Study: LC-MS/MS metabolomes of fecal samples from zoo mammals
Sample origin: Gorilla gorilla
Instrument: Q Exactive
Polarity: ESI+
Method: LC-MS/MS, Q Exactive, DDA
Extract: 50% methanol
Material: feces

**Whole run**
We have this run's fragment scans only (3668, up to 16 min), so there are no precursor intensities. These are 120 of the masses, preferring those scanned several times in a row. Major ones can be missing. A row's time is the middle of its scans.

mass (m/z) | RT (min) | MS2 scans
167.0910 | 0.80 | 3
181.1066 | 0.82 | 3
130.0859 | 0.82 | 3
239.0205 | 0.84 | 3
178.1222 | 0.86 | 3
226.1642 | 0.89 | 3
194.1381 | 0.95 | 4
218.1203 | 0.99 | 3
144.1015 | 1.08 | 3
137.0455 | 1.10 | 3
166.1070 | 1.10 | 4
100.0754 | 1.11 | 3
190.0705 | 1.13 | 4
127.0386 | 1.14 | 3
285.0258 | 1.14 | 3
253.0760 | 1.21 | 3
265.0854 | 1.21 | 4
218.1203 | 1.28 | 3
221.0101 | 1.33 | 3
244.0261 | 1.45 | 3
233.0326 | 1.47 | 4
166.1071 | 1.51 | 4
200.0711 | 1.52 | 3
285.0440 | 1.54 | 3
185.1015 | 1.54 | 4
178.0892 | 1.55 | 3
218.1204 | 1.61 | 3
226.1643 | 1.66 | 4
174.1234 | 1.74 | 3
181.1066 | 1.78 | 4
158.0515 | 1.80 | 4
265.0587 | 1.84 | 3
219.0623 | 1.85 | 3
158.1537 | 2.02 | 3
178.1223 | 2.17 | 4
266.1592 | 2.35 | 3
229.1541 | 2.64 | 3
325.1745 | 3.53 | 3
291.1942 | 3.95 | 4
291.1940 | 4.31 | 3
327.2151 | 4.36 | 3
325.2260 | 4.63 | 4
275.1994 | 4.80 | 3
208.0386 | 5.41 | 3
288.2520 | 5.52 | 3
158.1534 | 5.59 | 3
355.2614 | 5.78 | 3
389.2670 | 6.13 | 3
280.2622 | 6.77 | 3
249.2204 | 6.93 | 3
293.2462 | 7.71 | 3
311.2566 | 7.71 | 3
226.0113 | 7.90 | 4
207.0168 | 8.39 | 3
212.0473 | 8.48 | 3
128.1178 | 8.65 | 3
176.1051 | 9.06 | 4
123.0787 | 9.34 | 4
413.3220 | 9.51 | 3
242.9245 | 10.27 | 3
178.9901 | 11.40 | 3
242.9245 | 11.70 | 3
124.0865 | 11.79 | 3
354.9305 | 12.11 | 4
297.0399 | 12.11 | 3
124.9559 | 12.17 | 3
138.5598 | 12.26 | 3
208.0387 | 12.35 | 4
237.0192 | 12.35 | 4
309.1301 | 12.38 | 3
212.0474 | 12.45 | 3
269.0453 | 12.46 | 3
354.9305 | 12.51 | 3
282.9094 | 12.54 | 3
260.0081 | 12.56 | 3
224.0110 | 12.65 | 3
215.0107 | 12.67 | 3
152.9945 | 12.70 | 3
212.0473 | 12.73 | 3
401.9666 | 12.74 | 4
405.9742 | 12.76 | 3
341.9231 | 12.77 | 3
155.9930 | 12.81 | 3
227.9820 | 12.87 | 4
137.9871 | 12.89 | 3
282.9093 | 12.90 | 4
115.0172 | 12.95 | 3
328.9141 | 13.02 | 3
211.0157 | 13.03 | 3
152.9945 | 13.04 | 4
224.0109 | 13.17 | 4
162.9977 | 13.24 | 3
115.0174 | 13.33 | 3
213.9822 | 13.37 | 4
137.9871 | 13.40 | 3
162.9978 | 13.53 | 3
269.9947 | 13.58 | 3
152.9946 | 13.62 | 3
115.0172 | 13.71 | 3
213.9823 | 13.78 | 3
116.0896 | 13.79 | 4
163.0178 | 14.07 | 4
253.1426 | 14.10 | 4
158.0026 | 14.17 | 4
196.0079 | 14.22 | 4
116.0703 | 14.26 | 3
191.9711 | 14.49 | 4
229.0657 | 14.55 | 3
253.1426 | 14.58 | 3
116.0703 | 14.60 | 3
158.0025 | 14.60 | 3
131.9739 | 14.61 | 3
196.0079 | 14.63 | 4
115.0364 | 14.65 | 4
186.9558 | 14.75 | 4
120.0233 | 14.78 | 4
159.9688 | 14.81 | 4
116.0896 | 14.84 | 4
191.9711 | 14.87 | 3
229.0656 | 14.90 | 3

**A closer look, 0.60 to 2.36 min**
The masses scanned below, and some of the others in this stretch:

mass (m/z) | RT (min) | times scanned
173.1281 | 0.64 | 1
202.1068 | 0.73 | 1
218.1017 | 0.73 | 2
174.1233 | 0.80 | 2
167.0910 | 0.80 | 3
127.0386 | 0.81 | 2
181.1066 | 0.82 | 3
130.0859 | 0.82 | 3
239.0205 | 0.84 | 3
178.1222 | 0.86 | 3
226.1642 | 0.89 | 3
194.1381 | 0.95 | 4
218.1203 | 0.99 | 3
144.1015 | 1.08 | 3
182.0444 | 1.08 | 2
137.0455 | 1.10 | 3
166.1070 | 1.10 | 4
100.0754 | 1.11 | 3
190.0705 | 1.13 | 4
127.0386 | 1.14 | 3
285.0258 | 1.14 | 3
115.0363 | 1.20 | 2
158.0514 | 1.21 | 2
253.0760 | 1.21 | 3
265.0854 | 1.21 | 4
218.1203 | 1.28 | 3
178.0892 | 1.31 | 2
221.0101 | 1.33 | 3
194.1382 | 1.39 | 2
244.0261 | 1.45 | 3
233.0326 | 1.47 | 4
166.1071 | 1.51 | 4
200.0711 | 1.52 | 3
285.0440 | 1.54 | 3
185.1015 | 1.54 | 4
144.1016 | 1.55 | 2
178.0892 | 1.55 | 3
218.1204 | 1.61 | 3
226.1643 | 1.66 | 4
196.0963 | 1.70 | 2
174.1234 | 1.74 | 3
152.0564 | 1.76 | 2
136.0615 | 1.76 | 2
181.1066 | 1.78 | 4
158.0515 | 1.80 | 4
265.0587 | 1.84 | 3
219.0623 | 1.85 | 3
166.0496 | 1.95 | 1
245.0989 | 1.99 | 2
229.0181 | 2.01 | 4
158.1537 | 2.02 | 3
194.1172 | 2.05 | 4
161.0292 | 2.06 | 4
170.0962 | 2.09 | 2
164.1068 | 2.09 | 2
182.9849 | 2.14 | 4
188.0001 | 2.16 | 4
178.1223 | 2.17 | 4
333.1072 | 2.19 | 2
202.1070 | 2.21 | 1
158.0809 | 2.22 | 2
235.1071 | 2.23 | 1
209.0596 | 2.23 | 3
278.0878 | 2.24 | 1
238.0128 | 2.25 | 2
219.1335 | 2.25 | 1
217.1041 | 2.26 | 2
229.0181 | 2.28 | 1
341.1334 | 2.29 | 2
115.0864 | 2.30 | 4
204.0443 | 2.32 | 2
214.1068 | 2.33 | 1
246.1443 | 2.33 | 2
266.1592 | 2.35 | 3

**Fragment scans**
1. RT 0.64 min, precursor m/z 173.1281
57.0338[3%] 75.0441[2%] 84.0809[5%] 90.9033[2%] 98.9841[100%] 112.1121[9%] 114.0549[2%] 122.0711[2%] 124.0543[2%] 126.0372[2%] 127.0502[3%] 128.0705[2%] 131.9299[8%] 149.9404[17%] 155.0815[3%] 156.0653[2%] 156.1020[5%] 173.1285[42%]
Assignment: Fragments with one fitting formula: 156.1020 C8H14NO2+, 112.1121 C7H14N+, 84.0809 C5H10N+.

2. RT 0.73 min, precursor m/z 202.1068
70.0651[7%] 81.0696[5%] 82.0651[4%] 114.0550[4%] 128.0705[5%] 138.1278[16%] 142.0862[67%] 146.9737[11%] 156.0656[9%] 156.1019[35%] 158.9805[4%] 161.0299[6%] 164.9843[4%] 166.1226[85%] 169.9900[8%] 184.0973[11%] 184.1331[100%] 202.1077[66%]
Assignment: C9H16NO4+; most likely C9H15NO4 as [M+H]+. No structure assigned.

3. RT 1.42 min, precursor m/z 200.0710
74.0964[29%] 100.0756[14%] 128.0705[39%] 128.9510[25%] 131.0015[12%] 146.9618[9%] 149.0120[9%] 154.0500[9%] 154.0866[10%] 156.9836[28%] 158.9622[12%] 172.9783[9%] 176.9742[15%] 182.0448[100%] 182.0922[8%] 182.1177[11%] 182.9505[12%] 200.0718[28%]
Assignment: Composition C7H15NNaO2S+; not identified further. Another ion of the same compound would help confirm this.

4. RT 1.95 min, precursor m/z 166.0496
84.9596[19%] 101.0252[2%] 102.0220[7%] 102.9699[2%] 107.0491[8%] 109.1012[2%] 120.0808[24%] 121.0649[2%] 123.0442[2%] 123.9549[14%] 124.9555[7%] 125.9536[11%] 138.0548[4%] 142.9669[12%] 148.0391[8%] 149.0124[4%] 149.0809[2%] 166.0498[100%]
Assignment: Precursor loses H2O to 148.0391, CO to 138.0548. Fragments with one fitting formula: 138.0548 C7H8NO2+, 123.0442 C7H7O2+, 107.0491 C7H7O+.

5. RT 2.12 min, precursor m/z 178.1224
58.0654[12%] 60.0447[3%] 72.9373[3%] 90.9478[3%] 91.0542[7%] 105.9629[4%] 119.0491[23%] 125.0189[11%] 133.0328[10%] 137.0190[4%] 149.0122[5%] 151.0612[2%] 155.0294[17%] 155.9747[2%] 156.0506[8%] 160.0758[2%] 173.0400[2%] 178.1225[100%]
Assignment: Best ion formula, uncertain: C11H16NO+.

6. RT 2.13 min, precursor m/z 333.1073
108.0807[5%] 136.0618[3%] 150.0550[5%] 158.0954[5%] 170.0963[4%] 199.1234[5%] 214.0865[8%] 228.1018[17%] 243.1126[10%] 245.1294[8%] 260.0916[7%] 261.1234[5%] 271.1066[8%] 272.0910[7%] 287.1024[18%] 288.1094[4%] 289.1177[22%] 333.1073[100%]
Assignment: Best ion formula, uncertain: C16H17N2O6+. (p = 0.53).
Fragment ions:
  m/z 333.1073 C16H17N2O6+ (precursor)
  m/z 289.1177 C15H17N2O4+ (loss of CO2)
  m/z 288.1094 C15H16N2O4+•
  m/z 287.1024 C15H15N2O4+ (loss of CH2O2)
  m/z 272.0910 C15H14NO4+ (loss of CH3NO2)
  m/z 261.1234 C14H17N2O3+ (loss of C2O3)
  m/z 260.0916 C14H14NO4+ (loss of C2H3NO2)
  m/z 245.1294 C14H17N2O2+ (loss of C2O4)
  m/z 243.1126 C14H15N2O2+ (loss of C2H2O4)
  m/z 228.1018 C14H14NO2+ (loss of C2H3NO4)
  m/z 214.0865 C13H12NO2+ (loss of C3H5NO4)
  m/z 199.1234 C13H15N2+ (loss of C3H2O6)
  m/z 170.0963 C12H12N+ (loss of C4H5NO6)
  m/z 150.0550 C8H8NO2+ (loss of C8H9NO4)
  m/z 108.0807 C7H10N+

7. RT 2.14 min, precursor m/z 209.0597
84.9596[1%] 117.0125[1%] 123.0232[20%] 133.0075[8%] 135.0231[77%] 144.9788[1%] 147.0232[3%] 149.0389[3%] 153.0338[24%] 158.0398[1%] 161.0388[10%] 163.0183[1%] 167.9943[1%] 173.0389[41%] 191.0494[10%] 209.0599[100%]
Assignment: Precursor loses H2O to 191.0494, 2 H2O to 173.0389.

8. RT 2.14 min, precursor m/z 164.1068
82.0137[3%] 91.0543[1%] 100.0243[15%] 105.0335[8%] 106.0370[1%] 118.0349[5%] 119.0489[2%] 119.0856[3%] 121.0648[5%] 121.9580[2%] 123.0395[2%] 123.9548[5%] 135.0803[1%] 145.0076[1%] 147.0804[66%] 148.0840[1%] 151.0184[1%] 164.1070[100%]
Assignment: Best ion formula, uncertain: C10H14NO+. (p = 0.70).
Fragment ions:
  m/z 164.1070 C10H14NO+ (precursor)
  m/z 147.0804 C10H11O+ (loss of NH3)
  m/z 121.0648 C8H9O+ (loss of C2H5N)
  m/z 119.0856 C9H11+ (loss of CH3NO)
  m/z 105.0335 C7H5O+ (loss of C3H9N)

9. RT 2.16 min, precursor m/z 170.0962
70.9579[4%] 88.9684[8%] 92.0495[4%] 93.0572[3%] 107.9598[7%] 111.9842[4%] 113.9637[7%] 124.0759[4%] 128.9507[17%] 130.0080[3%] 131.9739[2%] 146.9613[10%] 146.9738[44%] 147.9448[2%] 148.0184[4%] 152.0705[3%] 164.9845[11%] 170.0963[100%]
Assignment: Best ion formula, uncertain: C12H12N+.

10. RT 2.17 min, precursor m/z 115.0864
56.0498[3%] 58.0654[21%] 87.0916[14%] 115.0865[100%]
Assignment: [M+H]+ of C5H10N2O; best candidate, uncertain: 1,3-Dimethyl-2-imidazolidinone, CN1CCN(C)C1=O. (p = 0.68).
Fragment ions:
  m/z 115.0865 C5H11N2O+ (precursor)
  m/z 87.0916 C4H11N2+ (loss of CO)
  m/z 58.0654 C3H8N+ (loss of C2H3NO)
  m/z 56.0498 C3H6N+ (loss of C2H5NO)
Ranked candidates for C5H10N2O [M+H]+:
  1,3-Dimethyl-2-imidazolidinone, CN1CCN(C)C1=O: 68%
  1-methylpiperazin-2-one, CN1CCNCC1=O: 7%
  other: 25%

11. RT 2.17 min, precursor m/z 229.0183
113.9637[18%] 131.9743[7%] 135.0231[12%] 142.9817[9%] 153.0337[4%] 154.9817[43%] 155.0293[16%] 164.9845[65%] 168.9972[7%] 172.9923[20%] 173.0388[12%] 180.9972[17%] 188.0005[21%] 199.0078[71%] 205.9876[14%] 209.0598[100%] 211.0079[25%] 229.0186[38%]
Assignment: Likely iron adduct ion: FeC5H17O4S+. This scan alone may not settle the call. (p = 0.87)

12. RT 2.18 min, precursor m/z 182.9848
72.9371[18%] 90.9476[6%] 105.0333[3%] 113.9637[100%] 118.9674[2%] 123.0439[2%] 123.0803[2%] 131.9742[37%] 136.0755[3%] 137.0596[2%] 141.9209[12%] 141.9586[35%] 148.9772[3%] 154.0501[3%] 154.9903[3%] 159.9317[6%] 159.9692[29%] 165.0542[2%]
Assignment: Likely inorganic or metal-containing ion. (p = 0.80)

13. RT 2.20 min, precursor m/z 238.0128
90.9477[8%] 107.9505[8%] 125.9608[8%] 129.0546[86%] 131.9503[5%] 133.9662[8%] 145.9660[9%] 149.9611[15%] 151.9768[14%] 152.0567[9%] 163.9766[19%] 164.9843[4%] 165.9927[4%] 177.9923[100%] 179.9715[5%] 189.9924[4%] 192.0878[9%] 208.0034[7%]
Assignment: Likely inorganic or metal-containing ion. (p = 0.80)

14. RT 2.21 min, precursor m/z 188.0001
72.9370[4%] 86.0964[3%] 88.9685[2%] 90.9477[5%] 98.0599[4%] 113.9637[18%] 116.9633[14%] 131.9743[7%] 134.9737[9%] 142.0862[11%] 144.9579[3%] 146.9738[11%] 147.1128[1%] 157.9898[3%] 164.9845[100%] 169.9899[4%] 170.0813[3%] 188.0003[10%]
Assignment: Likely inorganic or metal-containing ion. (p = 0.80)

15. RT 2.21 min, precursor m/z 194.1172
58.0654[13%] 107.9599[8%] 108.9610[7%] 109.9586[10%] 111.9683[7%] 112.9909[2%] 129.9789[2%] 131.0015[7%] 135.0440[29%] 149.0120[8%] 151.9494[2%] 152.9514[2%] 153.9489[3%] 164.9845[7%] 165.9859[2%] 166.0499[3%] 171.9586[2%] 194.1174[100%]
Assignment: Best ion formula, uncertain: C11H16NO2+.

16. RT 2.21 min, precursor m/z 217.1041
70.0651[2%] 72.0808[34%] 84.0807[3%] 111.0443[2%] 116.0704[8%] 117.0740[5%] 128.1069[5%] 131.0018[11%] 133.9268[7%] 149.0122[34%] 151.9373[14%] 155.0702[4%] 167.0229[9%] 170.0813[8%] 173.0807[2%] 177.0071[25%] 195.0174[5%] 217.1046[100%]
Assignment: Best ion formula, uncertain: C8H18NaO5+. This spectrum alone may not be enough to confirm it. Much of the strong signal is not assigned to this ion.

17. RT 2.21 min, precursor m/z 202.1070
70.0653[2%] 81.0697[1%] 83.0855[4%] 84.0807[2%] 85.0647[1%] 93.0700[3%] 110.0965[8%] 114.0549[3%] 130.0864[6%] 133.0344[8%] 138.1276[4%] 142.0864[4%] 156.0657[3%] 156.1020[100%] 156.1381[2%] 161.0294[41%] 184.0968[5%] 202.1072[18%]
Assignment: C9H16NO4+; most likely C9H15NO4 as [M+H]+. No structure assigned. (p = 0.80).
Fragment ions:
  m/z 202.1072 C9H16NO4+ (precursor)
  m/z 184.0968 C9H14NO3+ (loss of H2O)
  m/z 156.1020 C8H14NO2+ (loss of CH2O2)
  m/z 142.0864 C7H12NO2+ (loss of C2H4O2)
  m/z 130.0864 C6H12NO2+ (loss of C3H4O2)
  m/z 110.0965 C7H12N+ (loss of C2H4O4)

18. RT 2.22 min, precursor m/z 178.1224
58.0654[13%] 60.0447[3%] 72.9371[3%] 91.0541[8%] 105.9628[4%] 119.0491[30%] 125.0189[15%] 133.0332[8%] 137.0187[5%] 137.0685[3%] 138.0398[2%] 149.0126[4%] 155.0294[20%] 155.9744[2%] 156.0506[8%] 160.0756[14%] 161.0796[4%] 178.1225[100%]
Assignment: Best ion formula, uncertain: C11H16NO+.

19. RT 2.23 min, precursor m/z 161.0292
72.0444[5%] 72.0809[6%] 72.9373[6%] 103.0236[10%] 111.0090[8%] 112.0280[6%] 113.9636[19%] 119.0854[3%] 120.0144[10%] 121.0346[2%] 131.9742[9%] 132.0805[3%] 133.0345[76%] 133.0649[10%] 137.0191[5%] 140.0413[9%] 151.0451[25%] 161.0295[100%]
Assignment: Precursor loses CO to 133.0345.

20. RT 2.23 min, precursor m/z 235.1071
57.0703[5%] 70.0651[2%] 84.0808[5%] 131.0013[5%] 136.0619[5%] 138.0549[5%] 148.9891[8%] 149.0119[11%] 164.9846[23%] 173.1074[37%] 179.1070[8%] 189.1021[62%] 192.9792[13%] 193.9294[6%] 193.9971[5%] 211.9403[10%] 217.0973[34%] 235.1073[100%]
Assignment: C12H15N2O3+; most likely C12H14N2O3 as [M+H]+. No structure assigned. (p = 0.73).
Fragment ions:
  m/z 235.1073 C12H15N2O3+ (precursor)
  m/z 217.0973 C12H13N2O2+ (loss of H2O)
  m/z 189.1021 C11H13N2O+ (loss of CH2O2)
  m/z 179.1070 C11H15O2+ (loss of CN2O)
  m/z 173.1074 C11H13N2+ (loss of CH2O3)
  m/z 138.0549 C7H8NO2+ (loss of C5H7NO)
  m/z 84.0808 C5H10N+ (loss of C7H5NO3)
  m/z 57.0703 C4H9+ (loss of C8H6N2O3)

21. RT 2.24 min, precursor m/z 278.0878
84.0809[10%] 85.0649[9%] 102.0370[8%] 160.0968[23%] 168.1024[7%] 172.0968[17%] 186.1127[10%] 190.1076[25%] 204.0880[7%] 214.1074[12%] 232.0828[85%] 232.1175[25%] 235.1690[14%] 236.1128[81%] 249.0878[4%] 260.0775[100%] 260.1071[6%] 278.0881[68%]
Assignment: Precursor loses H2O to 260.0775, CH2O2 to 232.0828. Fragments with one fitting formula: 172.0968 C8H14NO3+, 160.0968 C7H14NO3+, 85.0649 C5H9O+, 84.0809 C5H10N+.

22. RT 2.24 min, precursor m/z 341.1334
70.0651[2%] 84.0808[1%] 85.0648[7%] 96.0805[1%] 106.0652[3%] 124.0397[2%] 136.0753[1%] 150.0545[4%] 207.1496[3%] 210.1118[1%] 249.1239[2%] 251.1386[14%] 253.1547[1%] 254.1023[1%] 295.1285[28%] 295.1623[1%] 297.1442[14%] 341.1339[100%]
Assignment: C15H21N2O7+; most likely C15H20N2O7 as [M+H]+. No structure assigned. (p = 0.83).
Fragment ions:
  m/z 341.1339 C15H21N2O7+ (precursor)
  m/z 297.1442 C14H21N2O5+ (loss of CO2)
  m/z 295.1285 C14H19N2O5+ (loss of CH2O2)
  m/z 251.1386 C13H19N2O3+ (loss of C2H2O4)
  m/z 249.1239 C13H17N2O3+ (loss of C2H4O4)
  m/z 207.1496 C12H19N2O+ (loss of C3H2O6)
  m/z 150.0545 C8H8NO2+ (loss of C7H13NO5)
  m/z 124.0397 C6H6NO2+
  m/z 106.0652 C7H8N+
  m/z 96.0805 C6H10N+
  m/z 85.0648 C5H9O+
  m/z 70.0651 C4H8N+

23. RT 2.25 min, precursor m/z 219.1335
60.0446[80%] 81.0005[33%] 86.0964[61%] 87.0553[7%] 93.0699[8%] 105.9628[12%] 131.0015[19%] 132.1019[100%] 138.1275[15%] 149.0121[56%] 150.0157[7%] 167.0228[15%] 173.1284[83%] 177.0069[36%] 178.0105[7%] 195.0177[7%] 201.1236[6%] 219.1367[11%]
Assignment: Tentatively Serylleucine, CC(C)CC(NC(=O)C(N)CO)C(=O)O or a related isomer (C9H18N2O4, [M+H]+). (p = 0.61).
Fragment ions:
  m/z 201.1236 C9H17N2O3+ (loss of H2O)
  m/z 173.1284 C8H17N2O2+ (loss of CH2O2)
  m/z 132.1019 C6H14NO2+ (loss of C3H5NO2)
  m/z 93.0699 C7H9+
  m/z 87.0553 C3H7N2O+ (loss of C6H12O3)
  m/z 86.0964 C5H12N+ (loss of C4H7NO4)
  m/z 60.0446 C2H6NO+ (loss of C7H13NO3)
Ranked candidates for C9H18N2O4 [M+H]+:
  Serylleucine, CC(C)CC(NC(=O)C(N)CO)C(=O)O: 21%
  Ser-Ile, CCC(C)C(NC(=O)C(N)CO)C(=O)O: 4%
  other: 75%

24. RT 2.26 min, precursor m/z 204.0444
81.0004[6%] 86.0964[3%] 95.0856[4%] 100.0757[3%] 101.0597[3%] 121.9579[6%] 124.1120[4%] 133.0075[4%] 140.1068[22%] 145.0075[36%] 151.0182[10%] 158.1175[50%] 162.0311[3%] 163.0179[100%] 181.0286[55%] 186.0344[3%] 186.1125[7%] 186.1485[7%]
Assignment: Not annotated.

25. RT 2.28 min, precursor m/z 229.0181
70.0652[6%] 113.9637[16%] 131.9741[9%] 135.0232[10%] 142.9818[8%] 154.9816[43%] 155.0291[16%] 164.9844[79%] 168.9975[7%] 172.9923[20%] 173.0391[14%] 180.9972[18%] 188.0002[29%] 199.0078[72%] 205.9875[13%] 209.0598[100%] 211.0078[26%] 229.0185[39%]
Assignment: Likely iron adduct ion: FeC5H17O4S+. This scan alone may not settle the call. (p = 0.87)

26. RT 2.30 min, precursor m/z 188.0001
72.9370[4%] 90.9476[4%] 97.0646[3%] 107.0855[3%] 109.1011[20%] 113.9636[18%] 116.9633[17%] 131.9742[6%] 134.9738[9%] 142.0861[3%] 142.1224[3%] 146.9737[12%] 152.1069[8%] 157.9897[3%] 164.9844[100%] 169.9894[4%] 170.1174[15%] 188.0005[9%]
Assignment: Likely inorganic or metal-containing ion. (p = 0.80)

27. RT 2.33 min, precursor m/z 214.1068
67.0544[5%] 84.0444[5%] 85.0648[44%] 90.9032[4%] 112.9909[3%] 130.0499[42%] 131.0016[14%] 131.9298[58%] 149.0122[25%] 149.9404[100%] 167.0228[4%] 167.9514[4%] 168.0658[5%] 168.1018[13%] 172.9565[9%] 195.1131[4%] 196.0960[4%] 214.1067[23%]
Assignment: Composition C10H16NO4+; not identified further. May be an in-source fragment. Much of the strong signal is not assigned to this ion.

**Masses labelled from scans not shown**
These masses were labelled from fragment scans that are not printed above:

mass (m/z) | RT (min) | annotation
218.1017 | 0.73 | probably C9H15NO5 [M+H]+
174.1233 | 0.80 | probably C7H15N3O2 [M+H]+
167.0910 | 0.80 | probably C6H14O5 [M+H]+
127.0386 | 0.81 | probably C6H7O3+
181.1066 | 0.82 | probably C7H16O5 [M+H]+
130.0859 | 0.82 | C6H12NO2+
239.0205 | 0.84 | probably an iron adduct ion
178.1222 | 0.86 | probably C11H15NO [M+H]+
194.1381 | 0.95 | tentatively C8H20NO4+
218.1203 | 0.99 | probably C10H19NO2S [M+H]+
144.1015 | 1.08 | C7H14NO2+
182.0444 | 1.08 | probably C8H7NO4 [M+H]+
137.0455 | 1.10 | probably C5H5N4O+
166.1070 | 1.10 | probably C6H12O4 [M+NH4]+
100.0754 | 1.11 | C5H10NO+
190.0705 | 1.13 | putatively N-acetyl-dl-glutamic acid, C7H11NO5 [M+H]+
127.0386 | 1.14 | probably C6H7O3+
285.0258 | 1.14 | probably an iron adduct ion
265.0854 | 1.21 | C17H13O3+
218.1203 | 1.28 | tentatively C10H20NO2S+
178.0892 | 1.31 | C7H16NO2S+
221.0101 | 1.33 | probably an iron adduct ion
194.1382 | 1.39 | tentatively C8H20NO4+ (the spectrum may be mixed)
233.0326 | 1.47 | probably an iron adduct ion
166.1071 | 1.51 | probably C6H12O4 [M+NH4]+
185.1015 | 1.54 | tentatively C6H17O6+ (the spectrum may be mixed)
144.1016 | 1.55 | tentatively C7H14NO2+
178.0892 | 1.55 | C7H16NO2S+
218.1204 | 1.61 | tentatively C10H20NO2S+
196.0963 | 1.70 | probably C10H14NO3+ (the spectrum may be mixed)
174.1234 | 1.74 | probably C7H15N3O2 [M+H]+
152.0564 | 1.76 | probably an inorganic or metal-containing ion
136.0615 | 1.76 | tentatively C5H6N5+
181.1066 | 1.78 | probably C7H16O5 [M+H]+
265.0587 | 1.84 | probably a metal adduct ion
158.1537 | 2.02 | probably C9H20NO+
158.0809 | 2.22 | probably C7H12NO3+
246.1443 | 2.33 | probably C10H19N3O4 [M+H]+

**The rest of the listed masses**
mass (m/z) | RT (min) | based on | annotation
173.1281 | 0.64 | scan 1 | unknown
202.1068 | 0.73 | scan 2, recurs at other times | probably C9H15NO4 [M+H]+ (perhaps background, or a peak's tail)
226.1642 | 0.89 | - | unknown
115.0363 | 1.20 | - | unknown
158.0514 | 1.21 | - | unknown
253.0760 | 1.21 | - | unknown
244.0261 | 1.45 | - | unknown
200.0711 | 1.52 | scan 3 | probably C7H15NNaO2S+
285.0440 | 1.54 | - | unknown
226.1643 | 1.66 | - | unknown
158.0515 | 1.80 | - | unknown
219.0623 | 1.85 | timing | probably [M+K]+ of the molecule that gives 181.1066 (C7H16O5)
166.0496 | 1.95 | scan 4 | unknown
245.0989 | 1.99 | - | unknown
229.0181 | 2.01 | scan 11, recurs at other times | probably an iron adduct ion (perhaps background, or a peak's tail)
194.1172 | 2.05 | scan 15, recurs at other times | tentatively C11H16NO2+ (perhaps background, or a peak's tail)
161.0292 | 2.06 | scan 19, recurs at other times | unknown (perhaps background, or a peak's tail)
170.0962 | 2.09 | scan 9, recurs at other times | tentatively C12H12N+ (perhaps background, or a peak's tail)
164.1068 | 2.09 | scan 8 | tentatively C10H14NO+
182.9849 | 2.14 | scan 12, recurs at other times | probably an inorganic or metal-containing ion (perhaps background, or a peak's tail)
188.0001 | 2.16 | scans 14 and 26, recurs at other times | probably an inorganic or metal-containing ion (perhaps background, or a peak's tail)
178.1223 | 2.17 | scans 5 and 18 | tentatively C11H16NO+
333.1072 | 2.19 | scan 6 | tentatively C16H17N2O6+
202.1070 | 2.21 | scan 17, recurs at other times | probably C9H15NO4 [M+H]+ (perhaps background, or a peak's tail)
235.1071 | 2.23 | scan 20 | probably C12H14N2O3 [M+H]+
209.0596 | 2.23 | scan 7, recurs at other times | unknown (perhaps background, or a peak's tail)
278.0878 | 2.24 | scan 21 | unknown
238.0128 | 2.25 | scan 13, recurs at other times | probably an inorganic or metal-containing ion (perhaps background, or a peak's tail)
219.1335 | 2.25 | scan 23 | tentatively Serylleucine or an isomer, C9H18N2O4 [M+H]+
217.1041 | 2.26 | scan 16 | tentatively C8H18NaO5+ (the spectrum may be mixed)
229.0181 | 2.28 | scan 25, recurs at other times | probably an iron adduct ion (perhaps background, or a peak's tail)
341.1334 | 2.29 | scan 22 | probably C15H20N2O7 [M+H]+
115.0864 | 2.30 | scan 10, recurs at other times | tentatively 1,3-Dimethyl-2-imidazolidinone, C5H10N2O [M+H]+ (perhaps background, or a peak's tail)
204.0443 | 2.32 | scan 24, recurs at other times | unknown (perhaps background, or a peak's tail)
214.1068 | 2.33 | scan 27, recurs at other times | probably C10H16NO4+ (the spectrum may be mixed) (perhaps background, or a peak's tail)
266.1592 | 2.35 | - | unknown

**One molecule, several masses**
- At 1.78 min, 2 masses probably come from one molecule, C7H16O5: 181.1066 [M+H]+ and 219.0623 [M+K]+.